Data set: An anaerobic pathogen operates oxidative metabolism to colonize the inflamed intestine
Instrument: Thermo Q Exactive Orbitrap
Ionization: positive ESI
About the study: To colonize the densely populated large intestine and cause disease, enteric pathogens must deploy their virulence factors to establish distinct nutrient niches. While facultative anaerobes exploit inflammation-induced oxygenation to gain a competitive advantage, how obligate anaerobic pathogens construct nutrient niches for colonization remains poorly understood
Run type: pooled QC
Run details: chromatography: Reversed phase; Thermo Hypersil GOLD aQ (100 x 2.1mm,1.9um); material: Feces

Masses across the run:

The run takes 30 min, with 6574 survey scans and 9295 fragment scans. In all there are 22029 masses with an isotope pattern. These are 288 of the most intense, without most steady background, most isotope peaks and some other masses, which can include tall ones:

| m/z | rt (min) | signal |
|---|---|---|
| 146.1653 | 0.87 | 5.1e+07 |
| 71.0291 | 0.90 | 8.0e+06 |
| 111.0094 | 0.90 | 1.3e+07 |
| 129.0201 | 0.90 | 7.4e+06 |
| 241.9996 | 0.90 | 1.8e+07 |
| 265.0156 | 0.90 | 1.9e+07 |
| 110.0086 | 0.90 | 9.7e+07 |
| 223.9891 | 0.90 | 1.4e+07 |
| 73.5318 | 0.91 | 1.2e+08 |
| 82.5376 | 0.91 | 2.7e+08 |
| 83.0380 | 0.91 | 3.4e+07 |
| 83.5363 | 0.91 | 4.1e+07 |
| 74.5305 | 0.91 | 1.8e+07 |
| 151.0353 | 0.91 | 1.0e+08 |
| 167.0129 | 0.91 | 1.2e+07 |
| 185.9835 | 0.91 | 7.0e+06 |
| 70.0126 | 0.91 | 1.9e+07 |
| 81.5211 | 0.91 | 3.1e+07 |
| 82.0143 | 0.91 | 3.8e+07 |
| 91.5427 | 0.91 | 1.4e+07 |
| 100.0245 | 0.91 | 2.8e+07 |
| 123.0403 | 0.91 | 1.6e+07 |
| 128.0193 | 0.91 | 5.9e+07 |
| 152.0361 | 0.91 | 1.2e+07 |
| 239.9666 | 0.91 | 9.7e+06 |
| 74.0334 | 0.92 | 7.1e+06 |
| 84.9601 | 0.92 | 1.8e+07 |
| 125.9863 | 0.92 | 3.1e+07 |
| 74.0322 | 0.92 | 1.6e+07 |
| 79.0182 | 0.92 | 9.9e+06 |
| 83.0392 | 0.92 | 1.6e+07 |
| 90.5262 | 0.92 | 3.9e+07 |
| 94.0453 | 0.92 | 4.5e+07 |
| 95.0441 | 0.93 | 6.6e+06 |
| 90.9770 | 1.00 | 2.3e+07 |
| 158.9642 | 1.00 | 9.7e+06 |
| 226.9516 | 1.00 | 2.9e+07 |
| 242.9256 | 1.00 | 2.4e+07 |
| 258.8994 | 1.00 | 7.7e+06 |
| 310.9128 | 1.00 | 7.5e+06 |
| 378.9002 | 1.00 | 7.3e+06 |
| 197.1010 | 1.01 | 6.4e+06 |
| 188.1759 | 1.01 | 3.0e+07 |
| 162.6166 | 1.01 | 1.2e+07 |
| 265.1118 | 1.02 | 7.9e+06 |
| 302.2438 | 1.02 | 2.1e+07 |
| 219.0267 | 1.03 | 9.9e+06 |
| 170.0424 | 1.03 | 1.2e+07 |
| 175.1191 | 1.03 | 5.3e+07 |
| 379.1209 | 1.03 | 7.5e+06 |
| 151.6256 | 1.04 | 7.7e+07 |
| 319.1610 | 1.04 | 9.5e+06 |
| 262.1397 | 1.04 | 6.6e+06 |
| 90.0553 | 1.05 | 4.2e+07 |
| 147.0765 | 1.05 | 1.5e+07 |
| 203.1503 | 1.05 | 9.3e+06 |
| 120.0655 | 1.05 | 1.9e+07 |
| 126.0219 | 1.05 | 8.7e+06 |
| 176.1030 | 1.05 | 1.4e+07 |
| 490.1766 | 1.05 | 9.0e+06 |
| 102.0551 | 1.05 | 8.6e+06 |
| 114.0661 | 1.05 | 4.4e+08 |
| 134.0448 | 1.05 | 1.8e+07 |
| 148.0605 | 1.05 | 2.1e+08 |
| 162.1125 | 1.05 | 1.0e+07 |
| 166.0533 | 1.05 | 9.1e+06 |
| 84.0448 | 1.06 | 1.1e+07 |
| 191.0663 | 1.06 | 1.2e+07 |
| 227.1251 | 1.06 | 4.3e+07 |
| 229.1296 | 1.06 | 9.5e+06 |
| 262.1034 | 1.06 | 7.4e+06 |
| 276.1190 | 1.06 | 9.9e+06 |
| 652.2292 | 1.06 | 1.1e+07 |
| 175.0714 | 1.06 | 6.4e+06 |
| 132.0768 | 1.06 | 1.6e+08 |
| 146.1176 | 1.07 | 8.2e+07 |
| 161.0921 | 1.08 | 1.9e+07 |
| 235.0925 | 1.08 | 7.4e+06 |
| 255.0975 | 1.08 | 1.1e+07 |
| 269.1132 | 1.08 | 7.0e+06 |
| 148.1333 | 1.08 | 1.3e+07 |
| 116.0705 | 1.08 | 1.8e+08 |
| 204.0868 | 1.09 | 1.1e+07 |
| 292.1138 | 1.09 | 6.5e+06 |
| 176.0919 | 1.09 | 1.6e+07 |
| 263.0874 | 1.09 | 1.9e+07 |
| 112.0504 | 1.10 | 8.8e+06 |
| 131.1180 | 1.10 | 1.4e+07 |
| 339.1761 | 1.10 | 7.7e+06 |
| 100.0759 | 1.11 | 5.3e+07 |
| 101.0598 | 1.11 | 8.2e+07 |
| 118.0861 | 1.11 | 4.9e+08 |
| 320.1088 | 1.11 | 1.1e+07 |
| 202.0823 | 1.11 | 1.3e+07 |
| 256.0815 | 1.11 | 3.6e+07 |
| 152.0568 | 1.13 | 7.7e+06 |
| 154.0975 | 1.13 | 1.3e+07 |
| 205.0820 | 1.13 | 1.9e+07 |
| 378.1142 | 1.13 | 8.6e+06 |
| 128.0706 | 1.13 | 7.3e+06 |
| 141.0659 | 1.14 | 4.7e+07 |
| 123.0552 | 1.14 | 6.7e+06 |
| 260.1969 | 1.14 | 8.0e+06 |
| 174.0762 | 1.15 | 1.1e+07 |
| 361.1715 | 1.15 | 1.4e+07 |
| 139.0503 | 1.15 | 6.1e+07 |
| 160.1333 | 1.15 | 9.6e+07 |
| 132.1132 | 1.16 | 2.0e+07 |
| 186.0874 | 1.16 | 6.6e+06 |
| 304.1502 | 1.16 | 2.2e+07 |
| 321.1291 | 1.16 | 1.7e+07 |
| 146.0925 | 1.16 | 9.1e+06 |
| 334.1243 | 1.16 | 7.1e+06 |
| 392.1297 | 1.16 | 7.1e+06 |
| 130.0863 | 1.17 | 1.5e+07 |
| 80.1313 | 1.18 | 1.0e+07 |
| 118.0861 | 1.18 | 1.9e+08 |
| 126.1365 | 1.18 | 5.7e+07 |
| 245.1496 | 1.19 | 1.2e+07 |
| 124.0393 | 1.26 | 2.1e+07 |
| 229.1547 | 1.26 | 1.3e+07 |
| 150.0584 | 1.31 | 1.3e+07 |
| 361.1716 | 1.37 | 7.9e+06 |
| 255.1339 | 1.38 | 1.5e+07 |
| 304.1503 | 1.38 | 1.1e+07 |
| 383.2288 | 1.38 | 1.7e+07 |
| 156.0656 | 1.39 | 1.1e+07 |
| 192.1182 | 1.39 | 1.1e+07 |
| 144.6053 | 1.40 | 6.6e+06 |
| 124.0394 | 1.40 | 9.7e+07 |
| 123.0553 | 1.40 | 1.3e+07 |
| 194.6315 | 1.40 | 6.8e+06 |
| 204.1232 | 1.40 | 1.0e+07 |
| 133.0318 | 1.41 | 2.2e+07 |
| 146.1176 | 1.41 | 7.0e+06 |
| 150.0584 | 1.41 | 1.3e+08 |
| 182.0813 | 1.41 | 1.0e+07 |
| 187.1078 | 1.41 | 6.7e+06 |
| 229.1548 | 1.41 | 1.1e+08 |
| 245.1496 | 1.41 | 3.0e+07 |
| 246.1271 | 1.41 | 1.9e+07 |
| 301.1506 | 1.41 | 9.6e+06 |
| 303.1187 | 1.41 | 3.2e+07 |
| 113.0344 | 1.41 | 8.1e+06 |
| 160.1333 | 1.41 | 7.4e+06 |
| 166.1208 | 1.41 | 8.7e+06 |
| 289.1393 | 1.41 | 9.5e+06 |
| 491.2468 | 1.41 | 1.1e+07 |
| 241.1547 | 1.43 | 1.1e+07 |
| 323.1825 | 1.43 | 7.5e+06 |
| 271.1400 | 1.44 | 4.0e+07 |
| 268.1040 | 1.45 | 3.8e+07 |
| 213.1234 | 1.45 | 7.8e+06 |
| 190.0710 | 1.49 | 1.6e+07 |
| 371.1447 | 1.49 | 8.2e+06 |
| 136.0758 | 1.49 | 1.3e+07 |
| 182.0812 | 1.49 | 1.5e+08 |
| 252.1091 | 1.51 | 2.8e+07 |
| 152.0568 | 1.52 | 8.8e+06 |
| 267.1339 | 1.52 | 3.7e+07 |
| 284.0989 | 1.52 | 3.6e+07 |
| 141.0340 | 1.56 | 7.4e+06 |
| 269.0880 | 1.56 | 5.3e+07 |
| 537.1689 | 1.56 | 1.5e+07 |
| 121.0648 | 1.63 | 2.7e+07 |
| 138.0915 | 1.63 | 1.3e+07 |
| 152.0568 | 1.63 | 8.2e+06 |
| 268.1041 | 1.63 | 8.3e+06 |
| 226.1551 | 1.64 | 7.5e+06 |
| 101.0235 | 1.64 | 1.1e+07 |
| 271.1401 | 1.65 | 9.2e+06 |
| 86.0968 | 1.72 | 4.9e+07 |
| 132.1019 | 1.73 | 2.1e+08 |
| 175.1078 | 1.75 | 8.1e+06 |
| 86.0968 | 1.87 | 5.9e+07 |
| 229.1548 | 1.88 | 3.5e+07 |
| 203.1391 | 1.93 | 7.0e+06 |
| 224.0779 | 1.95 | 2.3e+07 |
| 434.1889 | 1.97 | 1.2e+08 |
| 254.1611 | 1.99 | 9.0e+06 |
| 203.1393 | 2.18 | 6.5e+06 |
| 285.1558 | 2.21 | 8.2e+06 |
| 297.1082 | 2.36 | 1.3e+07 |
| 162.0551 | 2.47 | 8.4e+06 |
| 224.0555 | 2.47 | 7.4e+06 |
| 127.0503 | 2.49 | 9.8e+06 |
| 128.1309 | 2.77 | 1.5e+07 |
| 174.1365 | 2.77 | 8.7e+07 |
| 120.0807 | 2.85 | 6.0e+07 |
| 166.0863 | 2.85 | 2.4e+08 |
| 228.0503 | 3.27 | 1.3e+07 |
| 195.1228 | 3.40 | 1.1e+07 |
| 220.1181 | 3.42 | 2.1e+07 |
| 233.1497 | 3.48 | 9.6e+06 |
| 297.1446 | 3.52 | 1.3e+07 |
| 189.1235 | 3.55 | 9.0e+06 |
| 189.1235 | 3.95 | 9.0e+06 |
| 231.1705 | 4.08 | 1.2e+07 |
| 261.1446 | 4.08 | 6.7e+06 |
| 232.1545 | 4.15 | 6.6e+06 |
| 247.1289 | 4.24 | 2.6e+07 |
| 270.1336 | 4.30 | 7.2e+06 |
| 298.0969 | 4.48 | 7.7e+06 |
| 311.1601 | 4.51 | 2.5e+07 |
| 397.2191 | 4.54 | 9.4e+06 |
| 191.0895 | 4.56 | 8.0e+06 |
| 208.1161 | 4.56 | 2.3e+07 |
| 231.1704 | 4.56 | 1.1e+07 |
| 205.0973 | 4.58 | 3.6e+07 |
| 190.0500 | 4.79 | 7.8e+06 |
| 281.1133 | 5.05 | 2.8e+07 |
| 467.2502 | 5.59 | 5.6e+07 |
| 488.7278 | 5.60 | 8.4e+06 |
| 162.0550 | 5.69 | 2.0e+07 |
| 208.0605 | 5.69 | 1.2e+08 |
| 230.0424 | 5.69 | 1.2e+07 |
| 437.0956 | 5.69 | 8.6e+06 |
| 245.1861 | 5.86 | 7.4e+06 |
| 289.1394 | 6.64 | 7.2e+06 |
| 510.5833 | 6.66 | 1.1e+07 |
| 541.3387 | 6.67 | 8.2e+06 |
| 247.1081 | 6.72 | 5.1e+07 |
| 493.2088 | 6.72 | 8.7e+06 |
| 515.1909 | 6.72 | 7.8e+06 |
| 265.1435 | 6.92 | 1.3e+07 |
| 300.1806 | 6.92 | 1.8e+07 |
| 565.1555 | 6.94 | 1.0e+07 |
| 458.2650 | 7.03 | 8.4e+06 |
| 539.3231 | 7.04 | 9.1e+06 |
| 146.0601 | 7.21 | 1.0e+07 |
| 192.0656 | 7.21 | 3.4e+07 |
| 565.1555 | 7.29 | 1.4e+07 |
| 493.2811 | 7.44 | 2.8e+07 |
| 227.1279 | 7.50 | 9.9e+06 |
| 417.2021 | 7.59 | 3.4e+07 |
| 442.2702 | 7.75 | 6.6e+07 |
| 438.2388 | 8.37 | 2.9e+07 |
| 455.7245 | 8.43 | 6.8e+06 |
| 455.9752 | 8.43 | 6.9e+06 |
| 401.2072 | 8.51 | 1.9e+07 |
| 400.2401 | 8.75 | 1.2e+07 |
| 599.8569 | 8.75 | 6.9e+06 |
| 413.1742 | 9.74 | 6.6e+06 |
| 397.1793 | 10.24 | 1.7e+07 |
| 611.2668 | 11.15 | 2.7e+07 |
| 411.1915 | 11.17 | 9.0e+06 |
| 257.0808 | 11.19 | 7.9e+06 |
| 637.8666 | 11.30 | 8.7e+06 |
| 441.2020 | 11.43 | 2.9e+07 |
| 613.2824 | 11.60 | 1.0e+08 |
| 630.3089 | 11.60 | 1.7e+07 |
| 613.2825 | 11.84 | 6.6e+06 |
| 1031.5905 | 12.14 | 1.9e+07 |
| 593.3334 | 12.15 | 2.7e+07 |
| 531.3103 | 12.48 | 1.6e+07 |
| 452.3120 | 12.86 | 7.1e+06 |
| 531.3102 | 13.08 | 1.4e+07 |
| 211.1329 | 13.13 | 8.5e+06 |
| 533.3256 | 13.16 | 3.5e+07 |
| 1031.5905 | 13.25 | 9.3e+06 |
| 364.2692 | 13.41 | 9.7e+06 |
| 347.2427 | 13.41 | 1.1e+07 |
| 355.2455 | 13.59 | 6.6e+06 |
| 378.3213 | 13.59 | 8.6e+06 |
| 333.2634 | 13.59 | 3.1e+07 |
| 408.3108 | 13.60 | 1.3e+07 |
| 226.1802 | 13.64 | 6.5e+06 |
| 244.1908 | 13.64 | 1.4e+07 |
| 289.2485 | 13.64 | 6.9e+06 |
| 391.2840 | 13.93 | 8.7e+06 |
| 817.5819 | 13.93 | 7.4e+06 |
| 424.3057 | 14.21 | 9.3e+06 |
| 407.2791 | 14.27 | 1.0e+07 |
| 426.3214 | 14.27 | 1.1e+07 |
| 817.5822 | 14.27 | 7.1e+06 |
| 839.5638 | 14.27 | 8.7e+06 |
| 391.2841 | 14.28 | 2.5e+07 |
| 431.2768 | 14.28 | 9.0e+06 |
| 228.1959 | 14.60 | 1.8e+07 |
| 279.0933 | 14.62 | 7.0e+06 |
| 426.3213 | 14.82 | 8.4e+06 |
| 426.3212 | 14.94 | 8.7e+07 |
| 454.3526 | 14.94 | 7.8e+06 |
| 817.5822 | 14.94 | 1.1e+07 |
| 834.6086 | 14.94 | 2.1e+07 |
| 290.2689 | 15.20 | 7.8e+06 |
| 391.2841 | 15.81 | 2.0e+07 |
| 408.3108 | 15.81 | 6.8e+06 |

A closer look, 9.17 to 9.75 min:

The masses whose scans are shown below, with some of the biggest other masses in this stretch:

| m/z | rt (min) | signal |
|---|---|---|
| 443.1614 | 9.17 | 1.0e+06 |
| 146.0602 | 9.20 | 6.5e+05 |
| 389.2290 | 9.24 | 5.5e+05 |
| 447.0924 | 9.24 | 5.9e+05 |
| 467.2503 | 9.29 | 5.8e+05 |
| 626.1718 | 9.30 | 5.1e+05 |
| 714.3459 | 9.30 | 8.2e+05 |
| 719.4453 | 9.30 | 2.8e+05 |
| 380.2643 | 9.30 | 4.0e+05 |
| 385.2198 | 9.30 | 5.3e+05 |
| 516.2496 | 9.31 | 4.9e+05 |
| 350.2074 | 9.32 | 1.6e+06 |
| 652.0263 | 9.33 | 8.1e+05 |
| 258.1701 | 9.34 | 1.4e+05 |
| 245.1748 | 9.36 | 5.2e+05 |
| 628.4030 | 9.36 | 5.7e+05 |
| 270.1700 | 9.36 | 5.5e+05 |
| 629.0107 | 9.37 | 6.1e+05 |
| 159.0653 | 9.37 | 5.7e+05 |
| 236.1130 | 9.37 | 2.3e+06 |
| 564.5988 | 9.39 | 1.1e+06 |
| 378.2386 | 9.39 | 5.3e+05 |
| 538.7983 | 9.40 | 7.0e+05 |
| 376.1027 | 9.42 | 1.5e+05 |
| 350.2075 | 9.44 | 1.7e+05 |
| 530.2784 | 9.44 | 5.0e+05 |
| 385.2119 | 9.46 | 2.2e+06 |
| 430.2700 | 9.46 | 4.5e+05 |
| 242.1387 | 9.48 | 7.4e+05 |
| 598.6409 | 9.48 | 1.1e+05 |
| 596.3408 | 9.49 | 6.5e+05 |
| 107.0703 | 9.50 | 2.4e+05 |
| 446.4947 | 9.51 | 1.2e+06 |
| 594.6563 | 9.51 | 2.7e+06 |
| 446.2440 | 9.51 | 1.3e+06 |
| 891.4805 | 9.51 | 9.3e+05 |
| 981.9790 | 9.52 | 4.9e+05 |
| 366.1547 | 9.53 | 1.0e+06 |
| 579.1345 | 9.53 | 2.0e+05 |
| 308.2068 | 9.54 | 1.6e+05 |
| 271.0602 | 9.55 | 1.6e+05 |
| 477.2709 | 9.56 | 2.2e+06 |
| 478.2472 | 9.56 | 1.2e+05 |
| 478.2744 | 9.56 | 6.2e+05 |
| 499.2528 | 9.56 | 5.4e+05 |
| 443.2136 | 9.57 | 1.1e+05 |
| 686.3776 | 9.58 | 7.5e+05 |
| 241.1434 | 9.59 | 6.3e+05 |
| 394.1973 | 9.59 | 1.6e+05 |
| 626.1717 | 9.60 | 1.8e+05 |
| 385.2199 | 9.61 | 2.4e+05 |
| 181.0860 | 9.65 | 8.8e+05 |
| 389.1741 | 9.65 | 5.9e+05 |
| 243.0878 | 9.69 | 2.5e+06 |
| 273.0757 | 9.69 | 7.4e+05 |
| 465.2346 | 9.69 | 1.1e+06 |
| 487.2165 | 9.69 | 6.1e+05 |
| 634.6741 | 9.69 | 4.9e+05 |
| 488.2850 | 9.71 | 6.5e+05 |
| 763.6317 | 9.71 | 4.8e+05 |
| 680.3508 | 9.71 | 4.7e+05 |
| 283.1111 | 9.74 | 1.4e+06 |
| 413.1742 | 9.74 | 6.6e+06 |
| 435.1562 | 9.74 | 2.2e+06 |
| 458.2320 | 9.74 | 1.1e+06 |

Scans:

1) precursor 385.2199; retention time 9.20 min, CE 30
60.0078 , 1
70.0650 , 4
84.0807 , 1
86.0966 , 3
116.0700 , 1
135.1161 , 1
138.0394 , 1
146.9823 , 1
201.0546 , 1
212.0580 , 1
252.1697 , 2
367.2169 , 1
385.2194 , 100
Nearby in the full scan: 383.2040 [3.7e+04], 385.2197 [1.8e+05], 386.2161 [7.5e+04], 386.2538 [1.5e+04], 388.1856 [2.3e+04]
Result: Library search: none. No confident formula. By mass alone: 86.0966 C5H12N+, 84.0807 C5H10N+, 70.0650 C4H8N+.

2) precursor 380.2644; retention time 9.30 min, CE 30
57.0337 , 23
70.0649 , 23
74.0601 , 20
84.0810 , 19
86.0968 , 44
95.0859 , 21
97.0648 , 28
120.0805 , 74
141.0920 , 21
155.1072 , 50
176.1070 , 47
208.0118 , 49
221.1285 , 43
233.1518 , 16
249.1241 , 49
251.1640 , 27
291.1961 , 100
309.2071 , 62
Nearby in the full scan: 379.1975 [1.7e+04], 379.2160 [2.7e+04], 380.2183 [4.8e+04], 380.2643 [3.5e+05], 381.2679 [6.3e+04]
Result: Ion formula probably C18H38NO7+. This scan alone may not settle the call. Estimated probability 0.76.
Assigned peaks: 57.0337 C3H5O+; 70.0649 C4H8N+; 74.0601 C3H8NO+; 84.0810 C5H10N+; 86.0968 C5H12N+; 95.0859 C7H11+; 97.0648 C6H9O+; 120.0805 C8H10N+; 141.0920 C8H13O2+; 155.1072 C9H15O2+; 176.1070 C11H14NO+; 251.1640 C15H23O3+; 291.1961 C18H27O3+; 309.2071 C18H29O4+

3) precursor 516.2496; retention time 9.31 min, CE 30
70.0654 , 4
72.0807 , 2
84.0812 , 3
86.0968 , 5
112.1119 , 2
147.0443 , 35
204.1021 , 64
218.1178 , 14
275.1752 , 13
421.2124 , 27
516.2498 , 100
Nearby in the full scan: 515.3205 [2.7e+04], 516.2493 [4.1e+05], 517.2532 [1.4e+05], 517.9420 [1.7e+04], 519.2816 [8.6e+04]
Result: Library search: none. Ranked ion formulas (unconfirmed): C30H34N3O5+, score 0.56. The first would be C30H33N3O5 as [M+H]+. Assuming C30H34N3O5+: fragment formulas: 421.2124 C25H29N2O4+, 275.1752 C16H23N2O2+, 218.1178 C13H16NO2+, 204.1021 C12H14NO2+, 147.0443 C9H7O2+, 86.0968 C5H12N+, 84.0812 C5H10N+, 70.0654 C4H8N+.

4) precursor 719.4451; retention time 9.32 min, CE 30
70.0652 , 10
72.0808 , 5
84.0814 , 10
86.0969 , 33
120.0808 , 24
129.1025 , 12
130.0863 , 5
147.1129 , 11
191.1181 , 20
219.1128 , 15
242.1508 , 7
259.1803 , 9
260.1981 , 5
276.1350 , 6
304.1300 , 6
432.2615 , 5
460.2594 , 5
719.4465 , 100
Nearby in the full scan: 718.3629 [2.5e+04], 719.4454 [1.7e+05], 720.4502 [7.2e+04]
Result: Ion C35H59N8O8+, likely [M+H]+ of C35H58N8O8; structure open. Estimated probability 0.81. Likely class: Polypeptides.
Assigned peaks: 70.0652 C4H8N+; 72.0808 C4H10N+; 84.0814 C5H10N+; 86.0969 C5H12N+; 120.0808 C8H10N+; 129.1025 C6H13N2O+; 130.0863 C6H12NO2+; 147.1129 C6H15N2O2+; 191.1181 C11H15N2O+; 219.1128 C12H15N2O2+; 242.1508 C11H20N3O3+; 259.1803 C16H23N2O+; 276.1350 C14H18N3O3+; 432.2615 C22H34N5O4+; 719.4465 precursor

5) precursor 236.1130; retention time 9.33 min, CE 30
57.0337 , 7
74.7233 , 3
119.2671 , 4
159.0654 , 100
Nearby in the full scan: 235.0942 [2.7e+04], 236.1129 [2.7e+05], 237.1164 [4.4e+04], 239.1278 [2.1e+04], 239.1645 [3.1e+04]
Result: Tentatively triacetin, CC(=O)OCC(COC(C)=O)OC(C)=O (C9H14O6, [M+NH4]+). This scan alone may not settle the call. Estimated probability 0.56.
Ranked candidates for C9H14O6 [M+NH4]+: triacetin, CC(=O)OCC(COC(C)=O)OC(C)=O: 0.56; not listed: 0.44
Assigned peaks: 57.0337 C3H5O+; 159.0654 C7H11O4+ (loss of C2H7NO2)

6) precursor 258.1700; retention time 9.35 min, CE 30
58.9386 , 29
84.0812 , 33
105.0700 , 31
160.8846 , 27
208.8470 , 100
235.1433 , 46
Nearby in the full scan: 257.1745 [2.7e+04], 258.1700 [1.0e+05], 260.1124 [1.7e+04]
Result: Ion formula C13H24NO4+; adduct and structure open. This ion alone may not settle the call. Some main peaks are unassigned, so the spectrum may be mixed.

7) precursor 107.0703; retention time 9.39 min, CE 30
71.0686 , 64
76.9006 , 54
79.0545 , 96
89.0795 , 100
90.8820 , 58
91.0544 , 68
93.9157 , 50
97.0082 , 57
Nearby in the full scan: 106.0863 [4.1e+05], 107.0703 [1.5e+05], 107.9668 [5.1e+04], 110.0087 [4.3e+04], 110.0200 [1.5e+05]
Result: Ion formula probably C4H11O3+. This scan alone may not settle the call. Some main peaks are unassigned, so the spectrum may be mixed.

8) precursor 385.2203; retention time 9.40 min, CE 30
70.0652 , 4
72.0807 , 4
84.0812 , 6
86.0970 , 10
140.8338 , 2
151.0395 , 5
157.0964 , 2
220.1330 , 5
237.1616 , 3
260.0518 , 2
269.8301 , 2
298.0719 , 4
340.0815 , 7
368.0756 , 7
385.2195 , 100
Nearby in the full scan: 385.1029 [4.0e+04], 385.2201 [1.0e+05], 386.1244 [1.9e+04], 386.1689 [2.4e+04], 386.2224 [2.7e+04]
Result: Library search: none. No confident formula. By mass alone: 86.0970 C5H12N+, 84.0812 C5H10N+, 72.0807 C4H10N+, 70.0652 C4H8N+.

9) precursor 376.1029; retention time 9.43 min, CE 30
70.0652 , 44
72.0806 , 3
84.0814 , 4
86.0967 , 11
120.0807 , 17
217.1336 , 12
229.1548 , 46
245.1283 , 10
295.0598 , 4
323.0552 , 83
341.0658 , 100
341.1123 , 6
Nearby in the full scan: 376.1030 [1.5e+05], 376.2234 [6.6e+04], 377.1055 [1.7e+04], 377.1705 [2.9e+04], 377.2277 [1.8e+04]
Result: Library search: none. No confident formula. Precursor loses H2O + NH3 to 341.0658. By mass alone: 120.0807 C8H10N+, 86.0967 C5H12N+, 70.0652 C4H8N+.

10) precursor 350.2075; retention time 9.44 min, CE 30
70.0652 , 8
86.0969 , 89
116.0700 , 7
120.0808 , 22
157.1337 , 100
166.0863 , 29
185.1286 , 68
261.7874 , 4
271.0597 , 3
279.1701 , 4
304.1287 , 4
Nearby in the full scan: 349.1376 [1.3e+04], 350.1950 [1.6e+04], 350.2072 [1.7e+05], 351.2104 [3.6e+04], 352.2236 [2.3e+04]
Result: Tentatively Ile-Ala-Phe, CCC(C)C(N)C(=O)NC(C)C(=O)NC(Cc1ccccc1)C(=O)O or a related isomer (C18H27N3O4, [M+H]+). Estimated probability 0.53. Likely class: Polypeptides.
Ranked candidates for C18H27N3O4 [M+H]+: Ile-Ala-Phe, CCC(C)C(N)C(=O)NC(C)C(=O)NC(Cc1ccccc1)C(=O)O: 0.42; Leu-Ala-Phe, CC(C)CC(N)C(=O)NC(C)C(=O)NC(Cc1ccccc1)C(=O)O: 0.06; not listed: 0.52
Assigned peaks: 70.0652 C4H8N+; 86.0969 C5H12N+; 116.0700 C5H10NO2+; 120.0808 C8H10N+; 157.1337 C8H17N2O+; 166.0863 C9H12NO2+; 185.1286 C9H17N2O2+

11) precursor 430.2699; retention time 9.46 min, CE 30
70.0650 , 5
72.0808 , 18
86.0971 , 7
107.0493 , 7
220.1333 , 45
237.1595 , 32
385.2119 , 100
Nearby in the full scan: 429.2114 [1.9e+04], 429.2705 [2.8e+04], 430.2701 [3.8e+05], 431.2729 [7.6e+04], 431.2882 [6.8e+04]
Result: Best formula C24H35N3O4 as [M+H]+; not identified further.
Assigned peaks: 70.0650 C4H8N+; 72.0808 C4H10N+; 86.0971 C5H12N+; 107.0493 C7H7O+; 220.1333 C13H18NO2+; 237.1595 C13H21N2O2+; 385.2119 C22H29N2O4+ (loss of C2H7N)

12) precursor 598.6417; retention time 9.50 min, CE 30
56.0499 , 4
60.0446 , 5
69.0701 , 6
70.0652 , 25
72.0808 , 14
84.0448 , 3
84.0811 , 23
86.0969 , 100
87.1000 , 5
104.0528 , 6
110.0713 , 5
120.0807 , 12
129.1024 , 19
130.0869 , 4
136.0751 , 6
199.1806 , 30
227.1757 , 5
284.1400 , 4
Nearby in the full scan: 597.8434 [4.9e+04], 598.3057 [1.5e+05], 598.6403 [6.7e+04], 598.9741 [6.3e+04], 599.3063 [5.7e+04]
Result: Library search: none. No confident formula. By mass alone: 129.1024 C6H13N2O+, 120.0807 C8H10N+, 86.0969 C5H12N+, 84.0811 C5H10N+, 72.0808 C4H10N+, 70.0652 C4H8N+, 69.0701 C5H9+. The spectrum may be mixed.

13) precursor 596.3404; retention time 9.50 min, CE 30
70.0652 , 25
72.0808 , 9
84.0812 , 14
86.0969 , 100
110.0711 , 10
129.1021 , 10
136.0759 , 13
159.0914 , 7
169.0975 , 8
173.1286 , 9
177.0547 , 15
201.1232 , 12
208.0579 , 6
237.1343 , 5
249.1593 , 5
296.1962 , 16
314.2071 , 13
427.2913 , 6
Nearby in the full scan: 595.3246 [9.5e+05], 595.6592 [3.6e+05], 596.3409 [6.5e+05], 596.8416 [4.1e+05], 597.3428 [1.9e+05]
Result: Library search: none. Ranked ion formulas (unconfirmed): C27H46N7O8+, score 0.16. By mass alone: 173.1286 C8H17N2O2+, 169.0975 C8H13N2O2+, 159.0914 C10H11N2+, 136.0759 C8H10NO+, 129.1021 C6H13N2O+, 110.0711 C5H8N3+, 86.0969 C5H12N+, 84.0812 C5H10N+, 72.0808 C4H10N+, 70.0652 C4H8N+. The spectrum may be mixed.

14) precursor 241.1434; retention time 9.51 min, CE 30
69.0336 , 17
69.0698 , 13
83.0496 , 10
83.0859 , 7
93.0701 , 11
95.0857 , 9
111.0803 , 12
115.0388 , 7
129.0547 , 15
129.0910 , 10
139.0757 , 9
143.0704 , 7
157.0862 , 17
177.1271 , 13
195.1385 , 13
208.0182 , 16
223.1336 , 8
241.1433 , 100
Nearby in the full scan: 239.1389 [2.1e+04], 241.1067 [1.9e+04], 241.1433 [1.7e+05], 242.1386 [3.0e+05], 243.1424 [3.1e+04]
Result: Ion C13H21O4+, likely [M+H]+ of C13H20O4; structure open. Estimated probability 0.88.
Assigned peaks: 69.0336 C4H5O+; 69.0698 C5H9+; 83.0496 C5H7O+; 83.0859 C6H11+; 93.0701 C7H9+; 95.0857 C7H11+; 111.0803 C7H11O+; 115.0388 C5H7O3+; 129.0547 C6H9O3+; 129.0910 C7H13O2+; 139.0757 C8H11O2+; 143.0704 C7H11O3+ (loss of C6H10O); 157.0862 C8H13O3+ (loss of C5H8O); 177.1271 C12H17O+ (loss of CH2O2 + H2O); 195.1385 C12H19O2+ (loss of CH2O2); 223.1336 C13H19O3+ (loss of H2O); 241.1433 precursor

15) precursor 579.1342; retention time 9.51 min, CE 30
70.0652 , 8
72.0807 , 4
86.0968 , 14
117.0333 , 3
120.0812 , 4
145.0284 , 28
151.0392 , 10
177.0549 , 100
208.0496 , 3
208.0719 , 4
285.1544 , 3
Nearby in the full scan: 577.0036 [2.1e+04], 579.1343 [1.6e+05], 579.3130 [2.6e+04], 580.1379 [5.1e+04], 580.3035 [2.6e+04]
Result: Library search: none. No confident formula. By mass alone: 86.0968 C5H12N+, 70.0652 C4H8N+.

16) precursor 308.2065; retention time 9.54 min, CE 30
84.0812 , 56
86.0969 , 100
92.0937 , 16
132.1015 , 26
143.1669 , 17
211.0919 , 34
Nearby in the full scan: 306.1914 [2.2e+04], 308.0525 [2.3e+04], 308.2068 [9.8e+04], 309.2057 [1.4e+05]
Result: Ion formula probably C14H30NO6+. This ion alone may not settle the call. Estimated probability 0.78.
Assigned peaks: 84.0812 C5H10N+; 86.0969 C5H12N+; 132.1015 C6H14NO2+

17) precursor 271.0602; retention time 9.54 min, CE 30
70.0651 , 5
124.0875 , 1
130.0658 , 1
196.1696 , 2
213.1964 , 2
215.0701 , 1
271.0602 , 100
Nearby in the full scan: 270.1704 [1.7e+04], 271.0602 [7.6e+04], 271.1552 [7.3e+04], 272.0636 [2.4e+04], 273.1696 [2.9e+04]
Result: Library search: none. No confident formula. By mass alone: 124.0875 C6H10N3+, 70.0651 C4H8N+.

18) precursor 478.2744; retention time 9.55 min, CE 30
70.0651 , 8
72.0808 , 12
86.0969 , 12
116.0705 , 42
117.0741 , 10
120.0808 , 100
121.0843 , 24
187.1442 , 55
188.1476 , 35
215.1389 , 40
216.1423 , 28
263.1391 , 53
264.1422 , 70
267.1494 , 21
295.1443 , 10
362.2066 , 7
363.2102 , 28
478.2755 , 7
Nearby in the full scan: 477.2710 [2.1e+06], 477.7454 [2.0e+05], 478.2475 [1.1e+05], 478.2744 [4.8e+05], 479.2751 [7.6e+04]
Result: Ion C24H37N4O6+, likely [M+H]+ of C24H36N4O6; structure open. Estimated probability 0.93. Likely class: Polypeptides. The selected precursor is its M+1 isotope peak.

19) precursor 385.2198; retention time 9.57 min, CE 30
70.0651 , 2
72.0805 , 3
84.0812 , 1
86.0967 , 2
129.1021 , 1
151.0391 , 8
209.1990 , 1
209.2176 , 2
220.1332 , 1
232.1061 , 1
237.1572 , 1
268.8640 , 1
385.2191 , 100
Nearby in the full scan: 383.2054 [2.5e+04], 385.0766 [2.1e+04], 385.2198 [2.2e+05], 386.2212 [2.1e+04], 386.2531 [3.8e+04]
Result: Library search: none. No confident formula. By mass alone: 129.1021 C6H13N2O+, 86.0967 C5H12N+, 84.0812 C5H10N+, 72.0805 C4H10N+, 70.0651 C4H8N+.

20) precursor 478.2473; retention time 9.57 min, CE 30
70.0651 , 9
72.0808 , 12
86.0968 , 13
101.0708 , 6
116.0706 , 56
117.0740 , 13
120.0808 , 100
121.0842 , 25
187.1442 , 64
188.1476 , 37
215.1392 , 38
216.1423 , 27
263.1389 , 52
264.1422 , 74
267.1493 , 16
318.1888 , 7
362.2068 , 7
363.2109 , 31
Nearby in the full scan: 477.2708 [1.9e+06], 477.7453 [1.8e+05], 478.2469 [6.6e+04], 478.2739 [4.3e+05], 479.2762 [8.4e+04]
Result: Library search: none. No confident formula. By mass alone: 120.0808 C8H10N+, 116.0706 C5H10NO2+, 101.0708 C4H9N2O+, 86.0968 C5H12N+, 72.0808 C4H10N+, 70.0651 C4H8N+. The spectrum may be mixed.

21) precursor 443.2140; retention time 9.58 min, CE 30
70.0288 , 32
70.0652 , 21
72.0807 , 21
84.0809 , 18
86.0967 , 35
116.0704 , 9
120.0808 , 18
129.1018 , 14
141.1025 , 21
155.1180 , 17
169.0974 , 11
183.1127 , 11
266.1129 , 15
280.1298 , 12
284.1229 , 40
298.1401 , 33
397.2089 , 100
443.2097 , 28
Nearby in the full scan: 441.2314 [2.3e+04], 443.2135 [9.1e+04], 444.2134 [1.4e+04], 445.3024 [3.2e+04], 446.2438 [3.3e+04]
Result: Ion C19H31N4O8+, likely [M+H]+ of C19H30N4O8; structure open. Estimated probability 0.74.
Assigned peaks: 70.0288 C3H4NO+; 70.0652 C4H8N+; 72.0807 C4H10N+; 84.0809 C5H10N+; 86.0967 C5H12N+; 116.0704 C5H10NO2+; 120.0808 C8H10N+; 129.1018 C6H13N2O+; 141.1025 C7H13N2O+; 155.1180 C8H15N2O+; 169.0974 C8H13N2O2+; 183.1127 C9H15N2O2+; 266.1129 C12H16N3O4+; 280.1298 C13H18N3O4+; 298.1401 C13H20N3O5+; 397.2089 C18H29N4O6+ (loss of CH2O2); 443.2097 precursor

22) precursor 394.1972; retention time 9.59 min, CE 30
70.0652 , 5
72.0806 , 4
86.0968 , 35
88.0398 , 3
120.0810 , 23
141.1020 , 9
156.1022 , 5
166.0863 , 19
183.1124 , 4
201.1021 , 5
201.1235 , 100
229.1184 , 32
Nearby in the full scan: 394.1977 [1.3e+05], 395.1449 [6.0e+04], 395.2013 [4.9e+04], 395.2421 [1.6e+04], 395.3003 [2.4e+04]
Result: Tentatively Asp-Ile-Phe, CCC(C)C(NC(=O)C(N)CC(=O)O)C(=O)NC(Cc1ccccc1)C(=O)O or a related isomer (C19H27N3O6, [M+H]+). Estimated probability 0.52. Likely class: Polypeptides.
Assigned peaks: 70.0652 C4H8N+; 86.0968 C5H12N+; 120.0810 C8H10N+; 141.1020 C7H13N2O+; 156.1022 C8H14NO2+; 166.0863 C9H12NO2+; 183.1124 C9H15N2O2+; 201.1021 C12H13N2O+; 201.1235 C9H17N2O3+; 229.1184 C10H17N2O4+

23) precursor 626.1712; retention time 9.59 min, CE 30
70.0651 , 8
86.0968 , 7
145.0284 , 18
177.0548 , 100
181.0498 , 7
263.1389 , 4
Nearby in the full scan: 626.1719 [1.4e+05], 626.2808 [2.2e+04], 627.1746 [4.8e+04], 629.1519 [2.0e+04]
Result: Ion C27H32NO16+, likely [M+NH4]+ of C27H28O16; structure open. Estimated probability 0.75.
Assigned peaks: 145.0284 C9H5O2+; 177.0548 C10H9O3+; 181.0498 C9H9O4+

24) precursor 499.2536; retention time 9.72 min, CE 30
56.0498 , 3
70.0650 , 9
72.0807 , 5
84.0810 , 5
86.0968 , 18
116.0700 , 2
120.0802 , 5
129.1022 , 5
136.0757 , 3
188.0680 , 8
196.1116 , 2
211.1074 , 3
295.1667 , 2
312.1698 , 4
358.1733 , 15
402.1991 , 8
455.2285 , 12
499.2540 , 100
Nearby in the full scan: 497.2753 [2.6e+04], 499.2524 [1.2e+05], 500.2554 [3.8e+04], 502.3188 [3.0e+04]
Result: Ion C24H36N4NaO6+, likely [M+Na]+ of C24H36N4O6; structure open. This scan alone may not settle the call. Estimated probability 0.90.
Ranked candidates for C24H36N4O6 [M+Na]+: CCC(C)C(N)C(=O)NC(C(=O)NC(Cc1ccccc1)C(=O)N1CCCC1C(=O)O)C(C)O (in silico): 0.08; CCC(C)C(NC(=O)C(N)C(C)O)C(=O)NC(Cc1ccccc1)C(=O)N1CCCC1C(=O)O (in silico): 0.03; not listed: 0.89
Assigned peaks: 56.0498 C3H6N+; 70.0650 C4H8N+; 72.0807 C4H10N+; 84.0810 C5H10N+; 86.0968 C5H12N+; 116.0700 C5H10NO2+; 120.0802 C8H10N+; 129.1022 C6H13N2O+; 136.0757 C8H10NO+; 188.0680 C9H11NNaO2+; 196.1116 C14H14N+; 211.1074 C10H15N2O3+; 295.1667 C18H24NaO2+; 312.1698 C18H25NaO3+•; 358.1733 C17H25N3NaO4+; 402.1991 C19H29N3NaO5+ (loss of C5H7NO); 499.2540 precursor

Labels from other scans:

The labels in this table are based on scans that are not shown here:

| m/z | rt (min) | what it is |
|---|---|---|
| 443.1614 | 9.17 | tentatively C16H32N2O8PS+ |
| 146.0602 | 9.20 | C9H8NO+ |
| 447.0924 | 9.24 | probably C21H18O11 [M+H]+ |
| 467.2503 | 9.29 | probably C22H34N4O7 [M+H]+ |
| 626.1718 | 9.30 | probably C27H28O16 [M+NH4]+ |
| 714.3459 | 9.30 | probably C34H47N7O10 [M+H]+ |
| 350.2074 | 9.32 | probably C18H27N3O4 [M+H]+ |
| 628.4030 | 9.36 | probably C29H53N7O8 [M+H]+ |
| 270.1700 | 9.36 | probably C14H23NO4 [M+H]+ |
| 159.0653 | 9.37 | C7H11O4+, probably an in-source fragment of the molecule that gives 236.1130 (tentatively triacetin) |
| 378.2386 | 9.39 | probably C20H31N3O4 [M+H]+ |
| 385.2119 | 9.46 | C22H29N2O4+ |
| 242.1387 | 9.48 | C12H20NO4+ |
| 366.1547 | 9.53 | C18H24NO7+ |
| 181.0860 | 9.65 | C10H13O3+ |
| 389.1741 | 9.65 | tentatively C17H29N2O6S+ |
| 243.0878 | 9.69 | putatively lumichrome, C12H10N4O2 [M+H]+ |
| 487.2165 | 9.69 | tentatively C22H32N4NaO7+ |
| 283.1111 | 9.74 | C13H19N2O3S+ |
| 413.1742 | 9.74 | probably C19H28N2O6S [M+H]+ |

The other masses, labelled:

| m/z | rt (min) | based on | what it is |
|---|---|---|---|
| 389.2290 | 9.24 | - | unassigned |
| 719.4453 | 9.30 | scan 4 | probably C35H58N8O8 [M+H]+ |
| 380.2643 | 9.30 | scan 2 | tentatively C18H38NO7+ |
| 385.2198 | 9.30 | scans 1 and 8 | unassigned |
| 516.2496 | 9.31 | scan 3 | unassigned |
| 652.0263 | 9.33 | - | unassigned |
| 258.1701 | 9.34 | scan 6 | probably C13H24NO4+ (the spectrum may be mixed) |
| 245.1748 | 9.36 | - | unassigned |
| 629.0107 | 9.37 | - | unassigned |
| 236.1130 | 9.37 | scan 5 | tentatively triacetin, C9H14O6 [M+NH4]+ |
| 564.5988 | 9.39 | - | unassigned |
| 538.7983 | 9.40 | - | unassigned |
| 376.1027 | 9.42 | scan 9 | unassigned |
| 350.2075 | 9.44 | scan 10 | tentatively Ile-Ala-Phe or an isomer, C18H27N3O4 [M+H]+ |
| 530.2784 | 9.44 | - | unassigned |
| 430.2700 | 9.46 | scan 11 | probably C24H35N3O4 [M+H]+ |
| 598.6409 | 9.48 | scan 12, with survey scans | probably an isotope peak of 598.3055 |
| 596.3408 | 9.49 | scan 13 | unassigned |
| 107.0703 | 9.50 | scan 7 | tentatively C4H11O3+ (the spectrum may be mixed) |
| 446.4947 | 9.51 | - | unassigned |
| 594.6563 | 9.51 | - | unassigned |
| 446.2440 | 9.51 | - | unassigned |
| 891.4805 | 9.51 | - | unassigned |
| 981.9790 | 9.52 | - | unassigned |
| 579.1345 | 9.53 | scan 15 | unassigned |
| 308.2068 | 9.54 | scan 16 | tentatively C14H30NO6+ |
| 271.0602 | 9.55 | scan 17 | unassigned |
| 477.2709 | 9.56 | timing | probably [M+H]+ of the molecule that gives 499.2528 (C24H36N4O6) |
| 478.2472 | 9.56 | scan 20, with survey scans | probably an isotope peak of 477.7454 |
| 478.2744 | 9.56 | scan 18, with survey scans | probably an isotope peak of 477.2709 |
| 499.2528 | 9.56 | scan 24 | probably C24H36N4O6 [M+Na]+ |
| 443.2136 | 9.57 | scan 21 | probably C19H30N4O8 [M+H]+ |
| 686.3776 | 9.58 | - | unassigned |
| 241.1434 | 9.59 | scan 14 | probably C13H20O4 [M+H]+ |
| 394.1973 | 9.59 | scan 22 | tentatively Asp-Ile-Phe or an isomer, C19H27N3O6 [M+H]+ |
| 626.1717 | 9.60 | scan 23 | probably C27H28O16 [M+NH4]+ |
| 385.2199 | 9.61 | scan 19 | unassigned |
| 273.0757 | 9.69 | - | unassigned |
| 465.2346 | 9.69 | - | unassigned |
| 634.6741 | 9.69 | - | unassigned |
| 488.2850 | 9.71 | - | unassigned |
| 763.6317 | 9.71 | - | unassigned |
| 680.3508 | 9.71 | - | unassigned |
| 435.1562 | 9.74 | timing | probably [M+Na]+ of the molecule that gives 413.1742 (C19H28N2O6S) |
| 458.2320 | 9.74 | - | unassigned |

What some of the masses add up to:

- At 9.37 min, 2 masses probably come from one molecule, tentatively triacetin (C9H14O6): 236.1130 [M+NH4]+ and 159.0653 fragment.
- At 9.56 min, 2 masses probably come from one molecule, C24H36N4O6: 499.2528 [M+Na]+ and 477.2709 [M+H]+.
- At 9.74 min, 2 masses probably come from one molecule, C19H28N2O6S: 413.1742 [M+H]+ and 435.1562 [M+Na]+.